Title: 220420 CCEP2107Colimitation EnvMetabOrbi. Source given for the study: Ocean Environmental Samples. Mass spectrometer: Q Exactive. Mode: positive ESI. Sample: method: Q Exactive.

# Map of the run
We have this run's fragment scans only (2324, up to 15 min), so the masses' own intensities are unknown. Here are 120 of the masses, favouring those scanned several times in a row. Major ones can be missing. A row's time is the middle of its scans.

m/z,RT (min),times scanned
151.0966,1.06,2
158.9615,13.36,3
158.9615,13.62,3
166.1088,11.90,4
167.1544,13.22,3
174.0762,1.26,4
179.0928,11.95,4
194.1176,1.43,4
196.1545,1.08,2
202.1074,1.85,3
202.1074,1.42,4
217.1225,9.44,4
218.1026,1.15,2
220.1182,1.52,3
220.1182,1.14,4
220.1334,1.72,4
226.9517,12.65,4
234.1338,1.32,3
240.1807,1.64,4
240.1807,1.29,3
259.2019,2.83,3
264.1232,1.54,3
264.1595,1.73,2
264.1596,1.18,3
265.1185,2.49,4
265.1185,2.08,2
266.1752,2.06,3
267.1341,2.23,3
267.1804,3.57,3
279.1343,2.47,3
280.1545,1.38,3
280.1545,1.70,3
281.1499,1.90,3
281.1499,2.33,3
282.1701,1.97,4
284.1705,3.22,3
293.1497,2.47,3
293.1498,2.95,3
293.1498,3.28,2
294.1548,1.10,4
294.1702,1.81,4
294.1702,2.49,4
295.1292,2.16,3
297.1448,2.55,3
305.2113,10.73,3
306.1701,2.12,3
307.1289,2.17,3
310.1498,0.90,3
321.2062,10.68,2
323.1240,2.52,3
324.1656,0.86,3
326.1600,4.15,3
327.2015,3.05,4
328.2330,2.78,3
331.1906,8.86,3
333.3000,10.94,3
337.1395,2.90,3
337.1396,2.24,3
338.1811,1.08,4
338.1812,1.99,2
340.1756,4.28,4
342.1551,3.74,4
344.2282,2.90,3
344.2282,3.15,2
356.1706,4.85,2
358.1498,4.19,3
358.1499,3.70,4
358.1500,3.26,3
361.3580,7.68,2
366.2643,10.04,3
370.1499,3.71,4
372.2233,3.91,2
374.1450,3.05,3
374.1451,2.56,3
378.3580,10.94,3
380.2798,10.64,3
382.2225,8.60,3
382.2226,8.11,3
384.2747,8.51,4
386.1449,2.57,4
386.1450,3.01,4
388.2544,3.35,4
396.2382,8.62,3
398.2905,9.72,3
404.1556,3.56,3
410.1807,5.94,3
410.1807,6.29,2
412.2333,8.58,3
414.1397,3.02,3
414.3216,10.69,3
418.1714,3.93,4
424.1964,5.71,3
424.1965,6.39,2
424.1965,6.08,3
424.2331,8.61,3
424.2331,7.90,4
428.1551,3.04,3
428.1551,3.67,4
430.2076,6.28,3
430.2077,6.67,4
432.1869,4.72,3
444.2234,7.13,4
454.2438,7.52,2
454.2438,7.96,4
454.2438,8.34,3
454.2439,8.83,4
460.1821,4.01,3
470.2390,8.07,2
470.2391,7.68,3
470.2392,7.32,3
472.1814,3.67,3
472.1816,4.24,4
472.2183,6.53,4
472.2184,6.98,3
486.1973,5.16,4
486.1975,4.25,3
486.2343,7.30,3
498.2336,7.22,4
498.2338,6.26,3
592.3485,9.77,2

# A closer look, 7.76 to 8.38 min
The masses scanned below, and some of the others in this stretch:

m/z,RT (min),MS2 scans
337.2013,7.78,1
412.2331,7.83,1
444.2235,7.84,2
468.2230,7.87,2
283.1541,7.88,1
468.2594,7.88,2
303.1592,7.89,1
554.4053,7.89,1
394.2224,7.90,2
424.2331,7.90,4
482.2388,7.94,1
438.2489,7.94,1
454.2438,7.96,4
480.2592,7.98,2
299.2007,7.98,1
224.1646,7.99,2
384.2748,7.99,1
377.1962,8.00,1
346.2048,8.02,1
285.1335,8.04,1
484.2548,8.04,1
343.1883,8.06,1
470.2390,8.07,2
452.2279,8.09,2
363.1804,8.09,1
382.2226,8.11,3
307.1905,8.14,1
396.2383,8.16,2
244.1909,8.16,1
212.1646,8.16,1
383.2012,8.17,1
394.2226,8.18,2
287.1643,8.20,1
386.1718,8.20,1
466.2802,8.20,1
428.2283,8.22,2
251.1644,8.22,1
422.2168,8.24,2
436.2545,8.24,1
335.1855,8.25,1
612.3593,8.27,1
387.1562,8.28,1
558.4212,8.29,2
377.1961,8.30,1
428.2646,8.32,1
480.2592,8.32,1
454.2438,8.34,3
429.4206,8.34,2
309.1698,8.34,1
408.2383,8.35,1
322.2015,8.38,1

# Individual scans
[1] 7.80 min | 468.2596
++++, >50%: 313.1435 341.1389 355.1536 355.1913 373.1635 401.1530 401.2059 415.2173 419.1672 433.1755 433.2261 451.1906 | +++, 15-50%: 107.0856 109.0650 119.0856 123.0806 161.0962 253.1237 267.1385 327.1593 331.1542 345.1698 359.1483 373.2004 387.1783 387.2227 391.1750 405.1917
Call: Composition C24H38NO8+; not identified further.

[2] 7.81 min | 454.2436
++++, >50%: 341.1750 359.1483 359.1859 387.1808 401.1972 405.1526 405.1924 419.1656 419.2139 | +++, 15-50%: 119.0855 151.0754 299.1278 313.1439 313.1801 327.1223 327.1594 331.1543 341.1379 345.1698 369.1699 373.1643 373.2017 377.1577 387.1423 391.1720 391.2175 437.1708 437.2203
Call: Ion C23H36NO8+, likely [M+NH4]+ of C23H32O8; structure open.

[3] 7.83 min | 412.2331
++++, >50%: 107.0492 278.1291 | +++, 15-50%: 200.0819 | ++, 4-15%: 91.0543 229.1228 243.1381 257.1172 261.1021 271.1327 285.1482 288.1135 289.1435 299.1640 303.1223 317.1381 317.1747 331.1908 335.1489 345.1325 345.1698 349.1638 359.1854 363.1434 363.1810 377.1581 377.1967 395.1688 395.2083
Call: Tentative composition C21H34NO7+.

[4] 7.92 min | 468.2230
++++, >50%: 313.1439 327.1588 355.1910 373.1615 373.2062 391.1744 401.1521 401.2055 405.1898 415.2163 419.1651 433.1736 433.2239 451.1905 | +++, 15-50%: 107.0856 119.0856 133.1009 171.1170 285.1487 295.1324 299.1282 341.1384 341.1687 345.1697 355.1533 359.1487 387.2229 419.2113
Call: Composition C23H34NO9+; not identified further.
Peak assignments: 107.0856 = C8H11+; 119.0856 = C9H11+; 133.1009 = C10H13+; 171.1170 = C13H15+; 285.1487 = C18H21O3+; 327.1588 = C20H23O4+; 341.1384 = C20H21O5+; 345.1697 = C20H25O5+; 355.1533 = C21H23O5+; 355.1910 = C22H27O4+; 359.1487 = C20H23O6+; 391.1744 = C21H27O7+ loss of C2H7NO2; 401.2055 = C19H31NO8+•

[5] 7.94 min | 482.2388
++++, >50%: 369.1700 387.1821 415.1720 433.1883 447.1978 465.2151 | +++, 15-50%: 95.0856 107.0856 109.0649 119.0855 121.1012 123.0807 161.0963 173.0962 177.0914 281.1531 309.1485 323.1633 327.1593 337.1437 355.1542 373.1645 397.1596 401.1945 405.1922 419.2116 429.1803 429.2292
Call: Ion C24H36NO9+, likely [M+NH4]+ of C24H32O9; structure open. This scan alone may not settle the call.
Peak assignments: 95.0856 = C7H11+; 107.0856 = C8H11+; 109.0649 = C7H9O+; 119.0855 = C9H11+; 121.1012 = C9H13+; 123.0807 = C8H11O+; 161.0963 = C11H13O+; 173.0962 = C12H13O+; 177.0914 = C11H13O2+; 337.1437 = C21H21O4+; 355.1542 = C21H23O5+; 369.1700 = C22H25O5+; 373.1645 = C21H25O6+; 405.1922 = C22H29O7+ loss of C2H7NO2

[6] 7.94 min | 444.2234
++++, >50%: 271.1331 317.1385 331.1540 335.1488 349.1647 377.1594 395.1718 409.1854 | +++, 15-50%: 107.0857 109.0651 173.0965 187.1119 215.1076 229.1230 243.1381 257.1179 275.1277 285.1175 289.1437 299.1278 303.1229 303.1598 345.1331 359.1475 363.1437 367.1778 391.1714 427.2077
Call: Composition C21H34NO9+; not identified further.
Peak assignments: 107.0857 = C8H11+; 109.0651 = C7H9O+; 173.0965 = C12H13O+; 187.1119 = C13H15O+; 215.1076 = C14H15O2+; 229.1230 = C15H17O2+; 243.1381 = C16H19O2+; 285.1175 = C10H21O9+; 299.1278 = C18H19O4+; 303.1598 = C18H23O4+; 317.1385 = C18H21O5+; 331.1540 = C19H23O5+; 335.1488 = C18H23O6+; 345.1331 = C19H21O6+; 349.1647 = C19H25O6+; 363.1437 = C19H23O7+; 377.1594 = C20H25O7+; 409.1854 = C21H29O8+ loss of H2O + NH3

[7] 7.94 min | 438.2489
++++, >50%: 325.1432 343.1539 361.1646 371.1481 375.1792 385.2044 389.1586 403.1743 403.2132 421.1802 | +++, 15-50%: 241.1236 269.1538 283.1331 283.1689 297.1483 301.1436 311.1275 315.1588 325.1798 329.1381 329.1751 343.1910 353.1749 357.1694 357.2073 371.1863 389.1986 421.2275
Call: Ion C23H36NO7+, likely [M+NH4]+ of C23H32O7; structure open.

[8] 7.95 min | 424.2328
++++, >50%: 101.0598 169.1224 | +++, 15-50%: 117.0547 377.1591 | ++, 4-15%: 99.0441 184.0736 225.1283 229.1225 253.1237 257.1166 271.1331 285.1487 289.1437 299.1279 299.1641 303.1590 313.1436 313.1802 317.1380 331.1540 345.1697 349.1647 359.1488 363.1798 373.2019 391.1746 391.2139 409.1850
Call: Ion C22H34NO7+, likely [M+NH4]+ of C22H30O7; structure open. This scan alone may not settle the call.
Peak assignments: 99.0441 = C5H7O2+; 101.0598 = C5H9O2+; 117.0547 = C5H9O3+; 169.1224 = C10H17O2+; 225.1283 = C16H17O+; 229.1225 = C15H17O2+; 289.1437 = C17H21O4+; 299.1641 = C19H23O3+; 303.1590 = C18H23O4+; 313.1436 = C19H21O4+; 313.1802 = C20H25O3+; 331.1540 = C19H23O5+; 345.1697 = C20H25O5+; 349.1647 = C19H25O6+ loss of C3H9NO; 363.1798 = C20H27O6+ loss of C2H7NO

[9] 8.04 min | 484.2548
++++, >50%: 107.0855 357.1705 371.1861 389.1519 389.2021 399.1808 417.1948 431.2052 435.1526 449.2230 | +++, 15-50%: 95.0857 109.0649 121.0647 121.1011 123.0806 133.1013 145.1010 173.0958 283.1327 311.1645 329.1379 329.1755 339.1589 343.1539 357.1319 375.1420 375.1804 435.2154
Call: Ion C24H38NO9+, likely [M+NH4]+ of C24H34O9; structure open.
Peak assignments: 95.0857 = C7H11+; 107.0855 = C8H11+; 109.0649 = C7H9O+; 121.0647 = C8H9O+; 121.1011 = C9H13+; 123.0806 = C8H11O+; 133.1013 = C10H13+; 145.1010 = C11H13+; 173.0958 = C12H13O+; 339.1589 = C21H23O4+; 357.1705 = C21H25O5+; 371.1861 = C22H27O5+; 375.1804 = C21H27O6+; 399.1808 = C23H27O6+

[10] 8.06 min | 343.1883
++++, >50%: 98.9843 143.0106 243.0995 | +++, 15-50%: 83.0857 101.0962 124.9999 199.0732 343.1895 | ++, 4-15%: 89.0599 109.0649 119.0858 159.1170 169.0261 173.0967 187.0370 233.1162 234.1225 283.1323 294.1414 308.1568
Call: Tentatively bis(2-butoxyethyl) 2-hydroxyethyl phosphate, CCCCOCCOP(=O)(OCCO)OCCOCCCC (C14H31O7P, [M+H]+).
Structure candidates for C14H31O7P [M+H]+, most likely first: bis(2-butoxyethyl) 2-hydroxyethyl phosphate, CCCCOCCOP(=O)(OCCO)OCCOCCCC: 0.62; CCCCOCCOCCOP(=O)(O)OCCOCCCC (in silico): 0.05; none of these: 0.33
Peak assignments: 83.0857 = C6H11+; 89.0599 = C4H9O2+; 98.9843 = H4O4P+; 101.0962 = C6H13O+; 109.0649 = C7H9O+; 119.0858 = C9H11+; 124.9999 = C2H6O4P+; 143.0106 = C2H8O5P+; 159.1170 = C12H15+; 169.0261 = C4H10O5P+; 173.0967 = C12H13O+; 187.0370 = C4H12O6P+; 199.0732 = C6H16O5P+; 243.0995 = C8H20O6P+; 343.1895 = precursor

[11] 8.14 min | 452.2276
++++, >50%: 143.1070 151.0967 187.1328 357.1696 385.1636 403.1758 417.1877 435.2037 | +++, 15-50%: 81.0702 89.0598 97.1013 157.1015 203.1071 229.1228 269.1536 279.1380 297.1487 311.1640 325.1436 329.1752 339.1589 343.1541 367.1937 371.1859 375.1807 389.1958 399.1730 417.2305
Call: Composition C23H34NO8+; not identified further. This scan alone may not settle the call.
Peak assignments: 81.0702 = C6H9+; 89.0598 = C4H9O2+; 97.1013 = C7H13+; 143.1070 = C8H15O2+; 151.0967 = C6H15O4+; 157.1015 = C12H13+; 187.1328 = C10H19O3+; 203.1071 = C13H15O2+; 229.1228 = C15H17O2+; 269.1536 = C18H21O2+; 311.1640 = C20H23O3+; 325.1436 = C20H21O4+; 329.1752 = C20H25O4+; 339.1589 = C21H23O4+; 343.1541 = C20H23O5+; 357.1696 = C21H25O5+; 371.1859 = C22H27O5+; 375.1807 = C21H27O6+ loss of C2H7NO2; 389.1958 = C22H29O6+ loss of CH5NO2; 403.1758 = C22H27O7+

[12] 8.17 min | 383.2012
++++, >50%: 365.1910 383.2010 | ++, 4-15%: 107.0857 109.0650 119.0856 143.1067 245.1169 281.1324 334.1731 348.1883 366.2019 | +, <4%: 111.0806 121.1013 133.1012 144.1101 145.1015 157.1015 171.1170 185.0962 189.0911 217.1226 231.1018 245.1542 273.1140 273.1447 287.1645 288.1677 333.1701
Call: Level 4: C27H27O2+.
Peak assignments: 107.0857 = C8H11+; 109.0650 = C7H9O+; 111.0806 = C7H11O+; 119.0856 = C9H11+; 121.1013 = C9H13+; 133.1012 = C10H13+; 143.1067 = C8H15O2+; 145.1015 = C11H13+; 157.1015 = C12H13+; 171.1170 = C13H15+; 185.0962 = C13H13O+; 189.0911 = C12H13O2+; 217.1226 = C14H17O2+; 245.1542 = C16H21O2+; 281.1324 = C22H17+; 348.1883 = C27H24+•; 365.1910 = C27H25O+ loss of H2O; 383.2010 = precursor

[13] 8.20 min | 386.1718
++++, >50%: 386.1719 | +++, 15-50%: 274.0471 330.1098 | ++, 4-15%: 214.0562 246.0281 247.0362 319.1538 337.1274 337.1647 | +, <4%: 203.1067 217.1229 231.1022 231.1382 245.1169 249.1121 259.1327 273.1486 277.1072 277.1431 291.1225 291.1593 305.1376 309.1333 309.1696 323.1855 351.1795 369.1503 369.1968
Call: Losses from the precursor: C4H8 to 330.1098.

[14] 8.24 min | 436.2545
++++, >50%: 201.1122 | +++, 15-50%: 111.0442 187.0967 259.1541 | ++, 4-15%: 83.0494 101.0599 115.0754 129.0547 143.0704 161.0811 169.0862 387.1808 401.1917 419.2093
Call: [M+NH4]+ of C20H34O9; probably (AA-BD)2 linear, O=C(O)CCCCC(=O)OCCCCOC(=O)CCCCC(=O)OCCCCO or a near isomer.
Peak assignments: 83.0494 = C5H7O+; 101.0599 = C5H9O2+; 111.0442 = C6H7O2+; 115.0754 = C6H11O2+; 129.0547 = C6H9O3+; 143.0704 = C7H11O3+; 161.0811 = C7H13O4+; 169.0862 = C9H13O3+; 187.0967 = C9H15O4+; 201.1122 = C10H17O4+; 259.1541 = C13H23O5+

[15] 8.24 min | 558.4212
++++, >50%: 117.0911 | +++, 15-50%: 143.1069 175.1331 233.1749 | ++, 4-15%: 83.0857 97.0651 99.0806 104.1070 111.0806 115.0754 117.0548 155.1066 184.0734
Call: Tentatively PPG (9), CC(O)COC(C)COC(C)COC(C)COC(C)COC(C)COC(C)COC(C)COC(C)CO (C27H56O10, [M+NH4]+).
Structure candidates for C27H56O10 [M+NH4]+, most likely first: PPG (9), CC(O)COC(C)COC(C)COC(C)COC(C)COC(C)COC(C)COC(C)COC(C)CO: 0.63; none of these: 0.37
Peak assignments: 83.0857 = C6H11+; 97.0651 = C6H9O+; 99.0806 = C6H11O+; 111.0806 = C7H11O+; 115.0754 = C6H11O2+; 117.0548 = C5H9O3+; 117.0911 = C6H13O2+; 143.1069 = C8H15O2+; 155.1066 = C9H15O2+; 175.1331 = C9H19O3+; 233.1749 = C12H25O4+

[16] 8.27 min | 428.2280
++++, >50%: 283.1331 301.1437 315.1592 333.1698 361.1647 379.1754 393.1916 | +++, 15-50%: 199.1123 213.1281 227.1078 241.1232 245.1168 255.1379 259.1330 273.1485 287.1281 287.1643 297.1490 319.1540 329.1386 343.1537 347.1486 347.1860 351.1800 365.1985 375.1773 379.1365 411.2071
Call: Candidate ion formulas, none certain: C21H34NO8+ 0.45. Losses from the precursor: H2O + NH3 to 393.1916.

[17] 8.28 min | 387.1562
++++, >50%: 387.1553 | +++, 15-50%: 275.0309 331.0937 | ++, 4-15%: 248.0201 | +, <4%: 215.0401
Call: Tentative composition C21H27N2OS2+.
Peak assignments: 248.0201 = C12H10NOS2+; 275.0309 = C13H11N2OS2+; 331.0937 = C17H19N2OS2+ loss of C4H8; 387.1553 = precursor

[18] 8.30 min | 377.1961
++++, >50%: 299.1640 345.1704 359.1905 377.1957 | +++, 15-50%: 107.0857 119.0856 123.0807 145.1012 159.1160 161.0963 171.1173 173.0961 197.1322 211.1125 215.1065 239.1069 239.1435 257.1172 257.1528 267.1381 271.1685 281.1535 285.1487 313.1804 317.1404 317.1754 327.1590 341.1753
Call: Ion C21H29O6+, likely [M+H]+ of C21H28O6; structure open.
Peak assignments: 107.0857 = C8H11+; 119.0856 = C9H11+; 123.0807 = C8H11O+; 145.1012 = C11H13+; 159.1160 = C12H15+; 161.0963 = C11H13O+; 171.1173 = C13H15+; 173.0961 = C12H13O+; 197.1322 = C15H17+; 211.1125 = C15H15O+; 215.1065 = C14H15O2+; 239.1435 = C17H19O+; 257.1172 = C16H17O3+; 267.1381 = C18H19O2+; 281.1535 = C19H21O2+; 285.1487 = C18H21O3+ loss of C3H8O3; 299.1640 = C19H23O3+ loss of C2H6O3; 313.1804 = C20H25O3+ loss of CH2O2 + H2O; 317.1754 = C19H25O4+ loss of C2H4O2; 327.1590 = C20H23O4+; 341.1753 = C21H25O4+ loss of 2 H2O; 345.1704 = C20H25O5+ loss of CH4O; 377.1957 = precursor

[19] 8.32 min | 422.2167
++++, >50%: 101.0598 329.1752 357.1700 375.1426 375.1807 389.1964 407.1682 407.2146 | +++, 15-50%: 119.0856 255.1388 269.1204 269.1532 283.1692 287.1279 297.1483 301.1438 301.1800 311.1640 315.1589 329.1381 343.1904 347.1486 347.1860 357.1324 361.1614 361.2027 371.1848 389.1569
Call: Reads as calcium adduct ion (CaC16H36N3O7+).

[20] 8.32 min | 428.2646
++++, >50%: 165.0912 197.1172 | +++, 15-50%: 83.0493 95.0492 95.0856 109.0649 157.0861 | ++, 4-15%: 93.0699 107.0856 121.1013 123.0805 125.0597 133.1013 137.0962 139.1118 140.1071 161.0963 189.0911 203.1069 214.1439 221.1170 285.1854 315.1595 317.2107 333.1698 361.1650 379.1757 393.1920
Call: Ion C22H38NO7+, likely [M+H]+ of C22H37NO7; structure open.
Peak assignments: 83.0493 = C5H7O+; 93.0699 = C7H9+; 95.0492 = C6H7O+; 95.0856 = C7H11+; 107.0856 = C8H11+; 109.0649 = C7H9O+; 121.1013 = C9H13+; 123.0805 = C8H11O+; 125.0597 = C7H9O2+; 133.1013 = C10H13+; 137.0962 = C9H13O+; 139.1118 = C9H15O+; 140.1071 = C8H14NO+; 157.0861 = C8H13O3+; 161.0963 = C11H13O+; 165.0912 = C10H13O2+; 189.0911 = C12H13O2+; 197.1172 = C11H17O3+; 203.1069 = C13H15O2+; 214.1439 = C11H20NO3+; 221.1170 = C13H17O3+; 285.1854 = C19H25O2+; 315.1595 = C19H23O4+; 317.2107 = C20H29O3+; 333.1698 = C19H25O5+

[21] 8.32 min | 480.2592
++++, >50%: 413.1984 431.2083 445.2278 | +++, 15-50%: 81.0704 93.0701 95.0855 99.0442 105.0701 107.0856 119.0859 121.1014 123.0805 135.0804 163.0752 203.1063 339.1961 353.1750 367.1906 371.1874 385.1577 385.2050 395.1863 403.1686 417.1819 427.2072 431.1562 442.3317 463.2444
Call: Ion C25H38NO8+, likely [M+NH4]+ of C25H34O8; structure open.
Peak assignments: 81.0704 = C6H9+; 93.0701 = C7H9+; 95.0855 = C7H11+; 99.0442 = C5H7O2+; 105.0701 = C8H9+; 107.0856 = C8H11+; 119.0859 = C9H11+; 121.1014 = C9H13+; 123.0805 = C8H11O+; 135.0804 = C9H11O+; 163.0752 = C10H11O2+; 203.1063 = C13H15O2+; 339.1961 = C22H27O3+; 353.1750 = C22H25O4+; 367.1906 = C23H27O4+; 395.1863 = C24H27O5+

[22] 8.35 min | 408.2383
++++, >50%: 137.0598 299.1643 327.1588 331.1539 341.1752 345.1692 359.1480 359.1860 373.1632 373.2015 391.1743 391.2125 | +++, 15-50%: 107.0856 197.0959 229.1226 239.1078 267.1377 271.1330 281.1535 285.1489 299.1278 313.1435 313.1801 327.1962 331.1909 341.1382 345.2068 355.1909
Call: Ion C22H34NO6+, likely [M+NH4]+ of C22H30O6; structure open.
Peak assignments: 107.0856 = C8H11+; 137.0598 = C8H9O2+; 197.0959 = C14H13O+; 229.1226 = C15H17O2+; 281.1535 = C19H21O2+; 299.1643 = C19H23O3+; 313.1435 = C19H21O4+; 313.1801 = C20H25O3+; 327.1588 = C20H23O4+; 327.1962 = C21H27O3+; 331.1539 = C19H23O5+; 331.1909 = C20H27O4+ loss of C2H7NO2; 341.1752 = C21H25O4+; 345.1692 = C20H25O5+; 345.2068 = C21H29O4+ loss of CH5NO2; 355.1909 = C22H27O4+ loss of 2 H2O + NH3; 359.1860 = C21H27O5+; 373.2015 = C22H29O5+ loss of H2O + NH3; 391.2125 = C22H31O6+ loss of NH3

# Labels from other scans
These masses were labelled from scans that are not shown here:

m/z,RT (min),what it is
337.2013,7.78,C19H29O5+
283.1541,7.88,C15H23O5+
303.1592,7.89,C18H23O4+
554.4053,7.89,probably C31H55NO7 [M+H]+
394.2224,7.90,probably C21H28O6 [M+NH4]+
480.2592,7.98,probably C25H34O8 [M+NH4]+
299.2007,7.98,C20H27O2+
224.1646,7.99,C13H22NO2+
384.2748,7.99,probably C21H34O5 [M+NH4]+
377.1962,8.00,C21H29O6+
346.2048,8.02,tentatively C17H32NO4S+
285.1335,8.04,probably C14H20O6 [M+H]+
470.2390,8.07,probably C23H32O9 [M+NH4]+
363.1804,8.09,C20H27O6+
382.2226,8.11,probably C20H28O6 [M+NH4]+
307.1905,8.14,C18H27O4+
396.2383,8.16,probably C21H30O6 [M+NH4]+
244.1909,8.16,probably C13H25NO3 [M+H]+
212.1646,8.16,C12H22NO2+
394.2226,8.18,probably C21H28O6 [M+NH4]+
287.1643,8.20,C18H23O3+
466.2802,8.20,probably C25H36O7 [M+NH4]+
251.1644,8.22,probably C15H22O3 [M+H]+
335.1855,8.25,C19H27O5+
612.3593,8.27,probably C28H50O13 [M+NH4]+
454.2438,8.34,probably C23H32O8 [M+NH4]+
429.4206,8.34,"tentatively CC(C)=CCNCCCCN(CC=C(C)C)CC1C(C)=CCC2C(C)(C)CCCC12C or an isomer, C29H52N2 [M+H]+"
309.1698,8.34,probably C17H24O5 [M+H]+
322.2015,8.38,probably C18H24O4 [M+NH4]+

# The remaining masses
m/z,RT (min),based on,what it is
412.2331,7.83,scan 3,tentatively C21H34NO7+
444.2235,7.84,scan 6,C21H34NO9+
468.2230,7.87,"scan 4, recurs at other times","C23H34NO9+ (perhaps background, or a peak's tail)"
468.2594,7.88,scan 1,probably C24H38NO8+
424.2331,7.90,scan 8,probably C22H30O7 [M+NH4]+
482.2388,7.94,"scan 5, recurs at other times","probably C24H32O9 [M+NH4]+ (perhaps background, or a peak's tail)"
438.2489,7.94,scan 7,probably C23H32O7 [M+NH4]+
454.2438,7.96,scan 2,probably C23H32O8 [M+NH4]+
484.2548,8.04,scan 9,probably C24H34O9 [M+NH4]+
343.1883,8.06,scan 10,"tentatively bis(2-butoxyethyl) 2-hydroxyethyl phosphate, C14H31O7P [M+H]+, usually a lab contaminant"
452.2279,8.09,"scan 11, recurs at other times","probably C23H34NO8+ (perhaps background, or a peak's tail)"
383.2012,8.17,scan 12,C27H27O2+
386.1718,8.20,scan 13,unlabelled
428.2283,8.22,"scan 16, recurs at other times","unlabelled (perhaps background, or a peak's tail)"
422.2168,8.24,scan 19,probably a calcium adduct ion
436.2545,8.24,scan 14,"likely (AA-BD)2 linear or an isomer, C20H34O9 [M+NH4]+, usually a lab contaminant"
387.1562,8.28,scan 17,tentatively C21H27N2OS2+
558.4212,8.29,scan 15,"tentatively PPG (9), C27H56O10 [M+NH4]+, usually a lab contaminant"
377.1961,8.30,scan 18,probably C21H28O6 [M+H]+
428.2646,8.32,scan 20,probably C22H37NO7 [M+H]+
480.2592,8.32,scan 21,probably C25H34O8 [M+NH4]+
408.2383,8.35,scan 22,probably C22H30O6 [M+NH4]+